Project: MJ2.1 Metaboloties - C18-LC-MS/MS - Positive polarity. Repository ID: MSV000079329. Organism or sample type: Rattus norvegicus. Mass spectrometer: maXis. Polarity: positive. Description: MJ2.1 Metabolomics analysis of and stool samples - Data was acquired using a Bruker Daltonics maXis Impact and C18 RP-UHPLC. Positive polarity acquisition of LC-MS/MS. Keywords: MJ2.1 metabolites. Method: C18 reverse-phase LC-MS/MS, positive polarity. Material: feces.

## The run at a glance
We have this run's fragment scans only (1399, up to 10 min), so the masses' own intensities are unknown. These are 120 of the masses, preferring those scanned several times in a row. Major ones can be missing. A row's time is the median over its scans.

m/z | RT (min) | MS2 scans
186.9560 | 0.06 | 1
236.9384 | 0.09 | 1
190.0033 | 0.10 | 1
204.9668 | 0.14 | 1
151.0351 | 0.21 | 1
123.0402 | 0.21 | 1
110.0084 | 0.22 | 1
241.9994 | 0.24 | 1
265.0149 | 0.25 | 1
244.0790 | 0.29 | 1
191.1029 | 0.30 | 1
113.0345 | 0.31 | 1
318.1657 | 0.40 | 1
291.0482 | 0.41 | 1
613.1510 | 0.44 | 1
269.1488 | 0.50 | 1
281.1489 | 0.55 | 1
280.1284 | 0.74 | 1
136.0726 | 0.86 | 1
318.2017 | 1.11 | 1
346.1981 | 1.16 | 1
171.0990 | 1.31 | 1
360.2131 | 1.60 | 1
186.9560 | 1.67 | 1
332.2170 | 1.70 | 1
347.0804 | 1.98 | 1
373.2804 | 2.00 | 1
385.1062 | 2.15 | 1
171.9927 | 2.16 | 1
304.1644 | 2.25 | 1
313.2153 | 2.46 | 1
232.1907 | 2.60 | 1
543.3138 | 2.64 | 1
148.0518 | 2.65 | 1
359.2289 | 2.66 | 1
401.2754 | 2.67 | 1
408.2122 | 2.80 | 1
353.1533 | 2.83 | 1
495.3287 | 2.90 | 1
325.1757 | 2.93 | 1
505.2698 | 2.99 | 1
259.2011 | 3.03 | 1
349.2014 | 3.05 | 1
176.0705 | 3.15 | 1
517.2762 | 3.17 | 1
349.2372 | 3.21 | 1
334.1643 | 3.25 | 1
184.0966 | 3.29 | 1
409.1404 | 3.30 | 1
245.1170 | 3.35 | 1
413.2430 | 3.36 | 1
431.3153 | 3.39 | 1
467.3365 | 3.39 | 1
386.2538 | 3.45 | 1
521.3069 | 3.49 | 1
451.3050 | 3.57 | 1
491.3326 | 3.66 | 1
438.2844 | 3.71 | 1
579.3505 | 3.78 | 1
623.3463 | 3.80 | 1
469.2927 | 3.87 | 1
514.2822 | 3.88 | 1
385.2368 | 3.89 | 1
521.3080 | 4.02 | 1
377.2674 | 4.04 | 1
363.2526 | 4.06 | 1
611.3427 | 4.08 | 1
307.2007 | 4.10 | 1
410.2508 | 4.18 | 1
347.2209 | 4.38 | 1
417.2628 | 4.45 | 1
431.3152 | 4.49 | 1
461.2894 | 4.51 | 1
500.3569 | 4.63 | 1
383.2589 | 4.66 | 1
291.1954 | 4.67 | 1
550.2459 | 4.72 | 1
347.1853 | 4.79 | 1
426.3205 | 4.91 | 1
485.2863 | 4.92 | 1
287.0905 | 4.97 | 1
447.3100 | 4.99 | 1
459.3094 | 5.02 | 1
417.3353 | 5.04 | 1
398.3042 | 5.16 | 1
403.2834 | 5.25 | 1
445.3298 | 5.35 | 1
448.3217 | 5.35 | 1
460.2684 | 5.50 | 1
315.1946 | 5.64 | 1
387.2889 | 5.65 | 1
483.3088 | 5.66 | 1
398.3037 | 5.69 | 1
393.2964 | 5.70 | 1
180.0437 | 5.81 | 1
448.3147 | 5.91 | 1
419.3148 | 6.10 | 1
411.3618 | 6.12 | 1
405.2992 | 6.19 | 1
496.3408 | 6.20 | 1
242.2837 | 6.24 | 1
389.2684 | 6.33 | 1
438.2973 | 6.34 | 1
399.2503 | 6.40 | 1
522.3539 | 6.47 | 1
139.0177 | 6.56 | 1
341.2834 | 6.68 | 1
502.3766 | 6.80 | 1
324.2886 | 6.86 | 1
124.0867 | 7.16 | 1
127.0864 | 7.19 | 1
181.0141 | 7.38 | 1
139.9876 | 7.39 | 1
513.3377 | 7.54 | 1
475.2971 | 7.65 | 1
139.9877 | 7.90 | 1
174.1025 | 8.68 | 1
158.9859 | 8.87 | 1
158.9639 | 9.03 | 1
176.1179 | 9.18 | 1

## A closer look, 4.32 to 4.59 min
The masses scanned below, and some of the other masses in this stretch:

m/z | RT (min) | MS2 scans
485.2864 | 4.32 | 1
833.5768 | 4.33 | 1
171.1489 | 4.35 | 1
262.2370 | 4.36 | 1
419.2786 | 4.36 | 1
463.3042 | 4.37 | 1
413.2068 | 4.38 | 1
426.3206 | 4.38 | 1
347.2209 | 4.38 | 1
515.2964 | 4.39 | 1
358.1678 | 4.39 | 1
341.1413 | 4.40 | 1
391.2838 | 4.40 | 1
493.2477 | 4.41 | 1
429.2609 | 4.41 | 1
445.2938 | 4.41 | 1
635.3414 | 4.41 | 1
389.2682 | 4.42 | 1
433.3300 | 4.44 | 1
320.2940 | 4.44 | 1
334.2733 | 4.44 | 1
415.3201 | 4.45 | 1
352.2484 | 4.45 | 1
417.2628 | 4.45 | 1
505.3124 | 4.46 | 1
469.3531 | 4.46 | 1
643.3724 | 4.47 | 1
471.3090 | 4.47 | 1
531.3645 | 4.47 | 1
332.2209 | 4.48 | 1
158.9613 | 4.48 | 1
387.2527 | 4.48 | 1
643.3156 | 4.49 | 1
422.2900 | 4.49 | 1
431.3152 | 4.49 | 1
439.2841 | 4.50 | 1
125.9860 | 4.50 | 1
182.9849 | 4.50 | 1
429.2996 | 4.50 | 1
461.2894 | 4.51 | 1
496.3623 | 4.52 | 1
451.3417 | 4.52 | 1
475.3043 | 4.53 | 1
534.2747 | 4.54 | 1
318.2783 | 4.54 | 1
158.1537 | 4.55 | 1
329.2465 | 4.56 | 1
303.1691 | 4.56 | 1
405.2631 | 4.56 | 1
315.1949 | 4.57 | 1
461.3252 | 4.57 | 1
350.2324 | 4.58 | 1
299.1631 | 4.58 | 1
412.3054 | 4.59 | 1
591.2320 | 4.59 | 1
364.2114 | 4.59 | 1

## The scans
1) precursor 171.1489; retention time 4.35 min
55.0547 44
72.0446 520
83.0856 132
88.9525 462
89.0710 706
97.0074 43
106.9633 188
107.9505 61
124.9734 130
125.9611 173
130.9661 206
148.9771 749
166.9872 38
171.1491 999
Likely formula C9H18N2O ([M+H]+, ion C9H19N2O+).

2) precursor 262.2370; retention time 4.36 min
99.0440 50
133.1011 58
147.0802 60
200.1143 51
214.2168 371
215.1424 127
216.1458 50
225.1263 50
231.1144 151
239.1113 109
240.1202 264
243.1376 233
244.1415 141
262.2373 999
Composition C14H32NO3+; not identified further. A better scan would help confirm this.

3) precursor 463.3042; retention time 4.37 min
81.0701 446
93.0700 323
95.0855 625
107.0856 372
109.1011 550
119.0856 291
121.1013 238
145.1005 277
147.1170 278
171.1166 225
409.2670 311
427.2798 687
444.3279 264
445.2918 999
Composition C27H43O6+; not identified further.
Assigned peaks: 81.0701: C6H9+; 93.0700: C7H9+; 95.0855: C7H11+; 107.0856: C8H11+; 109.1011: C8H13+; 119.0856: C9H11+; 121.1013: C9H13+; 145.1005: C11H13+; 147.1170: C11H15+; 171.1166: C13H15+

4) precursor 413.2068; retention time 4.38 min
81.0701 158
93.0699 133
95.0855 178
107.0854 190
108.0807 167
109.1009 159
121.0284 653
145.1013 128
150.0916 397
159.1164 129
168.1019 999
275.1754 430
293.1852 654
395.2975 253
Composition C23H29N2O5+; not identified further. A better scan would help confirm this.
Assigned peaks: 81.0701: C6H9+; 93.0699: C7H9+; 95.0855: C7H11+; 107.0854: C8H11+; 108.0807: C7H10N+; 109.1009: C8H13+; 121.0284: C7H5O2+; 145.1013: C11H13+; 150.0916: C9H12NO+; 159.1164: C12H15+; 168.1019: C9H14NO2+; 275.1754: C16H23N2O2+ (loss of C7H6O3); 293.1852: C16H25N2O3+ (loss of C7H4O2)

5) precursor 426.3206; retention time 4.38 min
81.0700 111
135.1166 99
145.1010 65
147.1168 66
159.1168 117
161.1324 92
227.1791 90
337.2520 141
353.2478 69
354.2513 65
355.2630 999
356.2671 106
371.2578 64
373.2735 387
C24H40O5, [M+NH4]+: cholic acid or an isomer (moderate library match). CC(CCC(=O)O)C1CCC2C3C(O)CC4CC(O)CCC4(C)C3CC(O)C12C.
Assigned peaks: 81.0700: C6H9+; 145.1010: C11H13+; 147.1168: C11H15+; 159.1168: C12H15+; 161.1324: C12H17+; 227.1791: C17H23+; 337.2520: C24H33O+; 355.2630: C24H35O2+; 373.2735: C24H37O3+ (loss of 2 H2O + NH3)

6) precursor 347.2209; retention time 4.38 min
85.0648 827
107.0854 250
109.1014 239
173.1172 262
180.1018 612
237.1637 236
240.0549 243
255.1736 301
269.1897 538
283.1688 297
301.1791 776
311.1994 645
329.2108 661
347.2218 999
Composition C21H31O4+; not identified further.
Assigned peaks: 85.0648: C5H9O+; 107.0854: C8H11+; 109.1014: C8H13+; 173.1172: C9H17O3+ (loss of C12H14O); 237.1637: C18H21+; 255.1736: C18H23O+ (loss of C3H8O3); 269.1897: C19H25O+ (loss of C2H6O3); 283.1688: C19H23O2+; 301.1791: C19H25O3+ (loss of C2H6O); 311.1994: C21H27O2+ (loss of 2 H2O); 329.2108: C21H29O3+ (loss of H2O); 347.2218: precursor

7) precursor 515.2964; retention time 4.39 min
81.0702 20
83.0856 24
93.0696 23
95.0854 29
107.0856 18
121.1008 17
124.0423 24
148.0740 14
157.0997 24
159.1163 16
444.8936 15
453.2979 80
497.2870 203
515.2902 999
Mass differences fit H2O to 497.2870. Low-mass fragments fit 159.1163 C12H15+, 121.1008 C9H13+, 107.0856 C8H11+, 95.0854 C7H11+, 93.0696 C7H9+, 83.0856 C6H11+, 81.0702 C6H9+. No confident formula. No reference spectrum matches.

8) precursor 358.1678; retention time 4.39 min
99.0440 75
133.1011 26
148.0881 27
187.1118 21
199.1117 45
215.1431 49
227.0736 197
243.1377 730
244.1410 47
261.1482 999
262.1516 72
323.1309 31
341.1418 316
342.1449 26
Likely formula C17H24O5S ([M+NH4]+, ion C17H28NO5S+).
Assigned peaks: 99.0440: C5H7O2+; 199.1117: C14H15O+; 215.1431: C15H19O+; 227.0736: C11H15O3S+ (loss of C6H13NO2); 243.1377: C16H19O2+; 261.1482: C16H21O3+; 341.1418: C17H25O5S+ (loss of NH3)

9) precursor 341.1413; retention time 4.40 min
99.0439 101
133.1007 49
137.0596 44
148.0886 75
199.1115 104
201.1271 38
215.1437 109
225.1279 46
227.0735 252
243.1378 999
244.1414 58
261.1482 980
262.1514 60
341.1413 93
Appears at about the same time as scan 8, and the two masses fit one molecule, C17H24O5S, as [M+NH4]+ there and [M+H]+ here. The ion is then C17H25O5S+.
Assigned peaks: 99.0439: C5H7O2+; 133.1007: C10H13+; 137.0596: C8H9O2+; 199.1115: C14H15O+; 215.1437: C15H19O+ (loss of C2H6O4S); 225.1279: C16H17O+; 227.0735: C11H15O3S+ (loss of C6H10O2); 243.1378: C16H19O2+; 261.1482: C16H21O3+ (loss of CH4O2S); 341.1413: precursor

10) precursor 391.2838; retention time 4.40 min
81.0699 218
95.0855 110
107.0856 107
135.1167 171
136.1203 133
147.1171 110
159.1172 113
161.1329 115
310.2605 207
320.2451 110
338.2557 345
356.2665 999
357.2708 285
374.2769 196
Best ion formula, uncertain: C24H39O4+. Much of the strong signal is not assigned to this ion.

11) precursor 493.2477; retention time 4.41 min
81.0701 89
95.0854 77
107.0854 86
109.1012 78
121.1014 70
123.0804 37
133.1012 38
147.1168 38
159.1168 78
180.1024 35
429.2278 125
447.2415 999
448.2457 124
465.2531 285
Mass differences fit CO to 465.2531, CH2O2 to 447.2415. Tentative formulas, best first: C32H33N2O3+ 0.88. The first would be C32H32N2O3 as [M+H]+. If C32H33N2O3+: assigned product ions: 465.2531 C31H33N2O2+, 447.2415 C31H31N2O+, 159.1168 C12H15+, 121.1014 C9H13+, 109.1012 C8H13+, 107.0854 C8H11+, 95.0854 C7H11+, 81.0701 C6H9+. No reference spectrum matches.

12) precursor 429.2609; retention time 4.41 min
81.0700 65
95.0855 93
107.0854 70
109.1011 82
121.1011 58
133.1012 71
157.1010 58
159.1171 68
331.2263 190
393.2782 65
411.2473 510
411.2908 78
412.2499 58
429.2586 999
Likely formula C24H38O5 ([M+Na]+, ion C24H38NaO5+).
Possible structures for C24H38O5 [M+Na]+ (probability): 18% 3beta,7alpha,12alpha-Trihydroxychol-5-en-24-oic Acid, CC(CCC(=O)O)C1CCC2C3C(O)C=C4CC(O)CCC4(C)C3CC(O)C12C; 82% none of these
Assigned peaks: 81.0700: C6H9+; 95.0855: C7H11+; 107.0854: C8H11+; 109.1011: C8H13+; 121.1011: C9H13+; 133.1012: C10H13+; 157.1010: C12H13+; 159.1171: C12H15+; 331.2263: C21H31O3+ (loss of C3H7NaO2); 429.2586: precursor

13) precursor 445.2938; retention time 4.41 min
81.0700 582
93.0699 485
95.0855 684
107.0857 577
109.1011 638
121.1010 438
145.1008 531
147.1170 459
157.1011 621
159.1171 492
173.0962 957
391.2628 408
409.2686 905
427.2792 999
Composition C27H41O5+; not identified further.
Assigned peaks: 81.0700: C6H9+; 93.0699: C7H9+; 95.0855: C7H11+; 107.0857: C8H11+; 109.1011: C8H13+; 121.1010: C9H13+; 145.1008: C11H13+; 147.1170: C11H15+; 157.1011: C12H13+; 159.1171: C12H15+; 173.0962: C12H13O+; 391.2628: C27H35O2+ (loss of 3 H2O)

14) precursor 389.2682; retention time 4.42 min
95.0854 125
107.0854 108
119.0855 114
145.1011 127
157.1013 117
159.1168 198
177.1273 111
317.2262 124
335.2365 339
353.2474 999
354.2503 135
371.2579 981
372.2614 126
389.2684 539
Composition C24H37O4+; not identified further.
Assigned peaks: 95.0854: C7H11+; 107.0854: C8H11+; 119.0855: C9H11+; 145.1011: C11H13+; 157.1013: C12H13+; 159.1168: C12H15+; 177.1273: C12H17O+; 317.2262: C24H29+; 335.2365: C24H31O+ (loss of 3 H2O); 353.2474: C24H33O2+ (loss of 2 H2O); 371.2579: C24H35O3+ (loss of H2O); 389.2684: precursor

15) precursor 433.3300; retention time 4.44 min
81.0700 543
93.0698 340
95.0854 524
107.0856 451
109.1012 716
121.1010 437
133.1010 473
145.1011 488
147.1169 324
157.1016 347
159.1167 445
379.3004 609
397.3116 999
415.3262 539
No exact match. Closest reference: cholestan-6-oxo-3,5-diol (LMST01010126), CC(C)CCCC(C)C1CCC2C3CC(=O)C4(O)CC(O)CCC4(C)C3CCC12C ([M+H]+ 419.3520), shifted by +13.9793 (+O -H2). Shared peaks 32, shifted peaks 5. So [M+H]+ of C27H44O4. Probably CH2 oxidized to a carbonyl; the site is not known. Treat the relationship as a lead only.
Assigned peaks: 81.0700: C6H9+; 93.0698: C7H9+; 95.0854: C7H11+; 107.0856: C8H11+; 109.1012: C8H13+; 121.1010: C9H13+; 133.1010: C10H13+; 145.1011: C11H13+; 147.1169: C11H15+; 157.1016: C12H13+; 159.1167: C12H15+; 379.3004: C27H39O+ (loss of 3 H2O); 397.3116: C27H41O2+ (loss of 2 H2O)

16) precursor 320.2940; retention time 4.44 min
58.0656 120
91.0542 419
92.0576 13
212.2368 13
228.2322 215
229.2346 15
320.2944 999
Likely formula C21H38NO ([M]+, ion C21H38NO+).
Possible structures for C21H38NO [M]+ (probability): 48% benzyl-(12-hydroxydodecyl)-dimethylazanium, C[N+](C)(CCCCCCCCCCCCO)Cc1ccccc1; 12% benzyl-(2-hydroxydodecyl)-dimethylazanium, CCCCCCCCCCC(O)C[N+](C)(C)Cc1ccccc1; 10% benzyl-(11-hydroxydodecyl)-dimethylazanium, CC(O)CCCCCCCCCC[N+](C)(C)Cc1ccccc1; 30% none of these
Assigned peaks: 58.0656: C3H8N+; 91.0542: C7H7+; 228.2322: C14H30NO+ (loss of C7H8); 320.2944: precursor

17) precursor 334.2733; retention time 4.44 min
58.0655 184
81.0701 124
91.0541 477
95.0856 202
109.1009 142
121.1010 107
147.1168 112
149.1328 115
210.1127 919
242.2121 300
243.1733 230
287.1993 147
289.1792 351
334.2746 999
Likely formula C21H36NO2 ([M]+, ion C21H36NO2+).
Possible structures (probability): 19% C[N+](C)(CCCCCCCCCCCC(=O)O)Cc1ccccc1 as [M]+ (in silico); 4% pregnenolone, CC(=O)C1CCC2C3CC=C4CC(O)CCC4(C)C3CCC12C as [M+NH4]+; 77% none of these
Assigned peaks: 58.0655: C3H8N+; 81.0701: C6H9+; 91.0541: C7H7+; 95.0856: C7H11+; 109.1009: C8H13+; 121.1010: C9H13+; 147.1168: C11H15+ (loss of C10H21NO2); 149.1328: C11H17+ (loss of C10H19NO2); 242.2121: C14H28NO2+ (loss of C7H8); 334.2746: precursor

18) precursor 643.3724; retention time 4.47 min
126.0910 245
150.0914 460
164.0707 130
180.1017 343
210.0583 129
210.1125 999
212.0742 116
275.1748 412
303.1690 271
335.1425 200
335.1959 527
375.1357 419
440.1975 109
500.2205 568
Low-mass fragments fit 150.0914 C9H12NO+. No confident formula. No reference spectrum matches.

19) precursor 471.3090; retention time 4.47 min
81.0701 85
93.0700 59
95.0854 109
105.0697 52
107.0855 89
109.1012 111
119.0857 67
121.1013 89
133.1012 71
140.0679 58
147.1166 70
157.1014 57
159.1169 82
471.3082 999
Low-mass fragments fit 159.1169 C12H15+, 157.1014 C12H13+, 147.1166 C11H15+, 133.1012 C10H13+, 121.1013 C9H13+, 119.0857 C9H11+, 109.1012 C8H13+, 107.0855 C8H11+, 105.0697 C8H9+, 95.0854 C7H11+, 93.0700 C7H9+, 81.0701 C6H9+. No confident formula. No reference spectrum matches.

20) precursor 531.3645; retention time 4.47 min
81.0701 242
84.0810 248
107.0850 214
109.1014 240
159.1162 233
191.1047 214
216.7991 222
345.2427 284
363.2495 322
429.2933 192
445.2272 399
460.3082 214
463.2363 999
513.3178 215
Low-mass fragments fit 159.1162 C12H15+, 109.1014 C8H13+, 107.0850 C8H11+, 84.0810 C5H10N+, 81.0701 C6H9+. Often a marker: 84.0810 (lysine or pipecolate immonium); isomers are possible. No confident formula. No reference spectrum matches.

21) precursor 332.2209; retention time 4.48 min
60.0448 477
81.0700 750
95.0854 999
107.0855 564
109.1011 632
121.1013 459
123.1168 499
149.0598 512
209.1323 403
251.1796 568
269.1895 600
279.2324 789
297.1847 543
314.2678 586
Best ion formula, uncertain: C20H30NO3+.
Assigned peaks: 60.0448: C2H6NO+; 81.0700: C6H9+; 95.0854: C7H11+; 107.0855: C8H11+; 109.1011: C8H13+; 121.1013: C9H13+; 123.1168: C9H15+; 149.0598: C9H9O2+ (loss of C11H21NO); 251.1796: C19H23+; 269.1895: C19H25O+ (loss of CH5NO2); 297.1847: C20H25O2+ (loss of H2O + NH3)

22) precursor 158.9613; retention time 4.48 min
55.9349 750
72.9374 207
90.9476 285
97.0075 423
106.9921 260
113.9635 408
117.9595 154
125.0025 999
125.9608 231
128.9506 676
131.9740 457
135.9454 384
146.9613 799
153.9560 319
Reads as inorganic or metal-containing ion.

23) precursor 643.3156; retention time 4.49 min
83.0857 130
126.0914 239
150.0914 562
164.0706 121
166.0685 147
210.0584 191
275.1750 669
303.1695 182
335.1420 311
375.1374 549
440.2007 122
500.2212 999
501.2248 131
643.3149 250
Likely formula C33H46N4O7S ([M+H]+, ion C33H47N4O7S+).
Assigned peaks: 83.0857: C6H11+; 126.0914: C7H12NO+; 150.0914: C9H12NO+; 164.0706: C9H10NO2+; 166.0685: C9H12NS+; 210.0584: C10H12NO2S+; 275.1750: C16H23N2O2+; 303.1695: C17H23N2O3+; 375.1374: C19H23N2O4S+; 440.2007: C24H30N3O3S+; 500.2212: C26H34N3O5S+ (loss of C7H13NO2); 643.3149: precursor

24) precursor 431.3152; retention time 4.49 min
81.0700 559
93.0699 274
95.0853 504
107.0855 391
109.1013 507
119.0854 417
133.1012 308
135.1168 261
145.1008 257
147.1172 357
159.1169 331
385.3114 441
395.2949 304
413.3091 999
Composition C27H43O4+; not identified further.
Assigned peaks: 81.0700: C6H9+; 93.0699: C7H9+; 95.0853: C7H11+; 107.0855: C8H11+; 109.1013: C8H13+; 119.0854: C9H11+; 133.1012: C10H13+; 135.1168: C10H15+; 145.1008: C11H13+; 147.1172: C11H15+; 159.1169: C12H15+; 385.3114: C26H41O2+ (loss of CH2O2); 395.2949: C27H39O2+ (loss of 2 H2O)

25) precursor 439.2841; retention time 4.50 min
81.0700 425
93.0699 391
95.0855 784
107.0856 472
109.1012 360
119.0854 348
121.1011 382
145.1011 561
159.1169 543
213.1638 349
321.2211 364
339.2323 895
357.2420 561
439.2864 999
Best ion formula, uncertain: C28H39O4+.
Assigned peaks: 81.0700: C6H9+; 93.0699: C7H9+; 95.0855: C7H11+; 107.0856: C8H11+; 109.1012: C8H13+; 119.0854: C9H11+; 121.1011: C9H13+; 145.1011: C11H13+; 159.1169: C12H15+; 213.1638: C16H21+; 321.2211: C23H29O+ (loss of C5H10O3); 339.2323: C23H31O2+ (loss of C5H8O2); 357.2420: C23H33O3+ (loss of C5H6O); 439.2864: precursor

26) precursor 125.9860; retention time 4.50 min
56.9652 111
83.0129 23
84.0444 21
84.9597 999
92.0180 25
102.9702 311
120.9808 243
Probably not a sample metabolite as such: calcium adduct ion, CaC3H4NO2+.

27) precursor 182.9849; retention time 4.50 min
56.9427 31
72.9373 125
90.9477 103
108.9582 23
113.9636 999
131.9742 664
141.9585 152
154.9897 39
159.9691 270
Reads as inorganic or metal-containing ion.

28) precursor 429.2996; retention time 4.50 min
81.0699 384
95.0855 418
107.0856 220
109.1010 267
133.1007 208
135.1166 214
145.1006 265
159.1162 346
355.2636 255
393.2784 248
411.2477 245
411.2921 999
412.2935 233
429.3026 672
Composition C27H41O4+; not identified further.
Assigned peaks: 81.0699: C6H9+; 95.0855: C7H11+; 107.0856: C8H11+; 109.1010: C8H13+; 133.1007: C10H13+; 135.1166: C10H15+; 145.1006: C11H13+; 159.1162: C12H15+; 355.2636: C24H35O2+ (loss of C3H6O2); 393.2784: C27H37O2+ (loss of 2 H2O); 429.3026: precursor

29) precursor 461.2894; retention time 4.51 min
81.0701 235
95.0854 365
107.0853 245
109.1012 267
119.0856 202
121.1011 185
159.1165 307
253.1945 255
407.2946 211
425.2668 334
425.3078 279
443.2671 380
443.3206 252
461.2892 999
Best ion formula, uncertain: C27H41O6+.
Possible structures for C27H40O6 [M+H]+ (probability): 15% petrosaspongiolide m, CC(=O)OC1OC(C2=CC(=O)OC2O)CC2C1CCC1C2(C)CCC2C(C)(C)CCCC21C; 6% CC(=O)OC1CC2C(CCC3C2(C)CCC2C(C)(C)CCCC23C)C2OC3OC(=O)CC13O2; 5% CC(=O)OC(CC1C2(CCC3C4(C)CCCC(C)(C)C4CCC13C)CO2)C1=CC(=O)OC1O; 74% none of these
Assigned peaks: 81.0701: C6H9+; 95.0854: C7H11+; 107.0853: C8H11+; 109.1012: C8H13+; 119.0856: C9H11+; 121.1011: C9H13+; 159.1165: C12H15+; 253.1945: C19H25+; 425.2668: C27H37O4+ (loss of 2 H2O); 461.2892: precursor

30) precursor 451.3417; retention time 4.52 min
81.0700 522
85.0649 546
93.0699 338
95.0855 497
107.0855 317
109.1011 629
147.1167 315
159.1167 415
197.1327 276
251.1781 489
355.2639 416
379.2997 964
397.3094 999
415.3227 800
Likely formula C27H46O5 ([M+H]+, ion C27H47O5+).
Assigned peaks: 81.0700: C6H9+; 85.0649: C5H9O+; 93.0699: C7H9+; 95.0855: C7H11+; 107.0855: C8H11+; 109.1011: C8H13+; 147.1167: C11H15+; 159.1167: C12H15+; 197.1327: C15H17+; 355.2639: C24H35O2+; 379.2997: C27H39O+; 397.3094: C27H41O2+ (loss of 3 H2O)

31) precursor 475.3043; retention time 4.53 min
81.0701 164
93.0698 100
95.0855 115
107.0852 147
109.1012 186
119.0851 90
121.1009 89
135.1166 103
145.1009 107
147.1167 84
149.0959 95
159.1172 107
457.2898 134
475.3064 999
Best ion formula, uncertain: C28H43O6+. A better scan would help confirm this.
Assigned peaks: 81.0701: C6H9+; 93.0698: C7H9+; 95.0855: C7H11+; 107.0852: C8H11+; 109.1012: C8H13+; 119.0851: C9H11+; 121.1009: C9H13+; 135.1166: C10H15+; 145.1009: C11H13+; 147.1167: C11H15+; 149.0959: C10H13O+; 159.1172: C12H15+; 475.3064: precursor

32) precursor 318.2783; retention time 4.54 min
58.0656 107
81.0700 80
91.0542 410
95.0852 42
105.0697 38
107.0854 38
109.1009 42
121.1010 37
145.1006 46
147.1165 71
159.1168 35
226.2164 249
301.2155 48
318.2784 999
Likely formula C21H36NO ([M]+, ion C21H36NO+). A better scan would help confirm this.
Possible structures for C21H36NO [M]+ (probability): 14% CC(=O)CCCCCCCCCC[N+](C)(C)Cc1ccccc1 (in silico); 86% none of these
Assigned peaks: 58.0656: C3H8N+; 81.0700: C6H9+; 91.0542: C7H7+; 95.0852: C7H11+; 105.0697: C8H9+; 107.0854: C8H11+; 109.1009: C8H13+; 121.1010: C9H13+ (loss of C12H23NO); 145.1006: C11H13+ (loss of C10H23NO); 147.1165: C11H15+ (loss of C10H21NO); 159.1168: C12H15+ (loss of C9H21NO); 226.2164: C14H28NO+ (loss of C7H8); 318.2784: precursor

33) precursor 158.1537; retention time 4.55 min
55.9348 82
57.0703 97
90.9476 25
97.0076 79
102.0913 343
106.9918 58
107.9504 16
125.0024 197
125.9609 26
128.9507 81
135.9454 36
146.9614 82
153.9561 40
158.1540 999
Likely formula C9H19NO ([M+H]+, ion C9H20NO+).

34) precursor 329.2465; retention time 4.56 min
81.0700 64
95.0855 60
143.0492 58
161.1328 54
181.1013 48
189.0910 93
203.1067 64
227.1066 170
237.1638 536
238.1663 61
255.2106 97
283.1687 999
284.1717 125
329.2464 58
Composition C22H33O2+; not identified further. Another ion of the same compound would help confirm this. Much of the strong signal is not assigned to this ion.

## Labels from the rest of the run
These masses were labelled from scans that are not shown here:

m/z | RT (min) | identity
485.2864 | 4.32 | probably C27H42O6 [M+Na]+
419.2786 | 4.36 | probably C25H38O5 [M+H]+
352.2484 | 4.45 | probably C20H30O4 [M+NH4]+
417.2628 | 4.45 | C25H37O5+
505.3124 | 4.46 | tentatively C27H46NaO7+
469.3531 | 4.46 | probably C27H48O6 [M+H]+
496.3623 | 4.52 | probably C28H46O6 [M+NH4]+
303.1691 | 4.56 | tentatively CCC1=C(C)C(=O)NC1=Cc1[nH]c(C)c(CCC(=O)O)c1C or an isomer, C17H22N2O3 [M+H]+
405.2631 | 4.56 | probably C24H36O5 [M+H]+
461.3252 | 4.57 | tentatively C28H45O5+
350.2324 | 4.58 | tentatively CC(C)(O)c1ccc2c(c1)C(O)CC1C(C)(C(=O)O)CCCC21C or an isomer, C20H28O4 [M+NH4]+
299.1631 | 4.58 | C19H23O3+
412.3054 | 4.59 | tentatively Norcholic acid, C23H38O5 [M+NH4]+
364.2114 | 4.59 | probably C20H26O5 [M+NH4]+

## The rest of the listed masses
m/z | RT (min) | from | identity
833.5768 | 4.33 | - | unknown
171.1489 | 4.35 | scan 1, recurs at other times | probably C9H18N2O [M+H]+ (perhaps background, or a peak's tail)
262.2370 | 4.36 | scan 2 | probably C14H32NO3+
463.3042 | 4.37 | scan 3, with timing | probably [M+H]+ of the molecule that gives 485.2864 (C27H42O6)
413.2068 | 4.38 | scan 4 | probably C23H29N2O5+
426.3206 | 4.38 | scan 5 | tentatively cholic acid or an isomer, C24H40O5 [M+NH4]+
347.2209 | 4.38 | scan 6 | C21H31O4+
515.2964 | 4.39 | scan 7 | unknown
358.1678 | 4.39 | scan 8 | probably C17H24O5S [M+NH4]+
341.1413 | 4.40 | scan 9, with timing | probably [M+H]+ of the molecule that gives 358.1678 (C17H24O5S)
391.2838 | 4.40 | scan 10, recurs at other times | tentatively C24H39O4+ (the spectrum may be mixed) (perhaps background, or a peak's tail)
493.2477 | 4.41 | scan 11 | unknown
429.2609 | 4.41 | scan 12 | probably C24H38O5 [M+Na]+
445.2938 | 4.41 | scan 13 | C27H41O5+
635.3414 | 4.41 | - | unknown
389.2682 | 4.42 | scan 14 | C24H37O4+
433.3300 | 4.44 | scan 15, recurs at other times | probably C27H44O4 [M+H]+ (perhaps background, or a peak's tail)
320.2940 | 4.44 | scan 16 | probably C21H38NO [M]+
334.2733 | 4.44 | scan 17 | probably C21H36NO2 [M]+
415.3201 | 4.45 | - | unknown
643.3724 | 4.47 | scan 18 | unknown
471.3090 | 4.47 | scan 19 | unknown
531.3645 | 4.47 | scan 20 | unknown
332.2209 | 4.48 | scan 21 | tentatively C20H30NO3+
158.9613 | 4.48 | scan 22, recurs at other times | probably an inorganic or metal-containing ion (perhaps background, or a peak's tail)
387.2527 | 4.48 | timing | probably [M+H-H2O]+ of the molecule that gives 405.2631 (C24H36O5)
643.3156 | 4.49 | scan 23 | probably C33H46N4O7S [M+H]+
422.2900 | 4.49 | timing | probably [M+NH4]+ of the molecule that gives 405.2631 (C24H36O5)
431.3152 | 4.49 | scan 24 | C27H43O4+
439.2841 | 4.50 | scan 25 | tentatively C28H39O4+
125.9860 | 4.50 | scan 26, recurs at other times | probably a calcium adduct ion (perhaps background, or a peak's tail)
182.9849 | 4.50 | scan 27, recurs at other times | probably an inorganic or metal-containing ion (perhaps background, or a peak's tail)
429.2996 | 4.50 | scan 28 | C27H41O4+
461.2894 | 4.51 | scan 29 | tentatively C27H41O6+
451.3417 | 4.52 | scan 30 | probably C27H46O5 [M+H]+
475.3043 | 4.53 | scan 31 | tentatively C28H43O6+
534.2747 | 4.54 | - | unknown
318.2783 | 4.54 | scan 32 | probably C21H36NO [M]+
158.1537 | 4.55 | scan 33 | probably C9H19NO [M+H]+
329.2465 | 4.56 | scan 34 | probably C22H33O2+ (the spectrum may be mixed)
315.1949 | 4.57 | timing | probably [M+H-H2O]+ of the molecule that gives 350.2324 (C20H28O4)
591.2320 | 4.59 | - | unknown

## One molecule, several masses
- At 4.32 min, 2 masses probably come from one molecule, C27H42O6: 485.2864 [M+Na]+ and 463.3042 [M+H]+.
- At 4.39 min, 2 masses probably come from one molecule, C17H24O5S: 358.1678 [M+NH4]+ and 341.1413 [M+H]+.
- At 4.56 min, 3 masses probably come from one molecule, C24H36O5: 405.2631 [M+H]+, 422.2900 [M+NH4]+ and 387.2527 [M+H-H2O]+.
- At 4.58 min, 2 masses probably come from one molecule, tentatively CC(C)(O)c1ccc2c(c1)C(O)CC1C(C)(C(=O)O)CCCC21C or an isomer (C20H28O4): 350.2324 [M+NH4]+ and 315.1949 [M+H-H2O]+.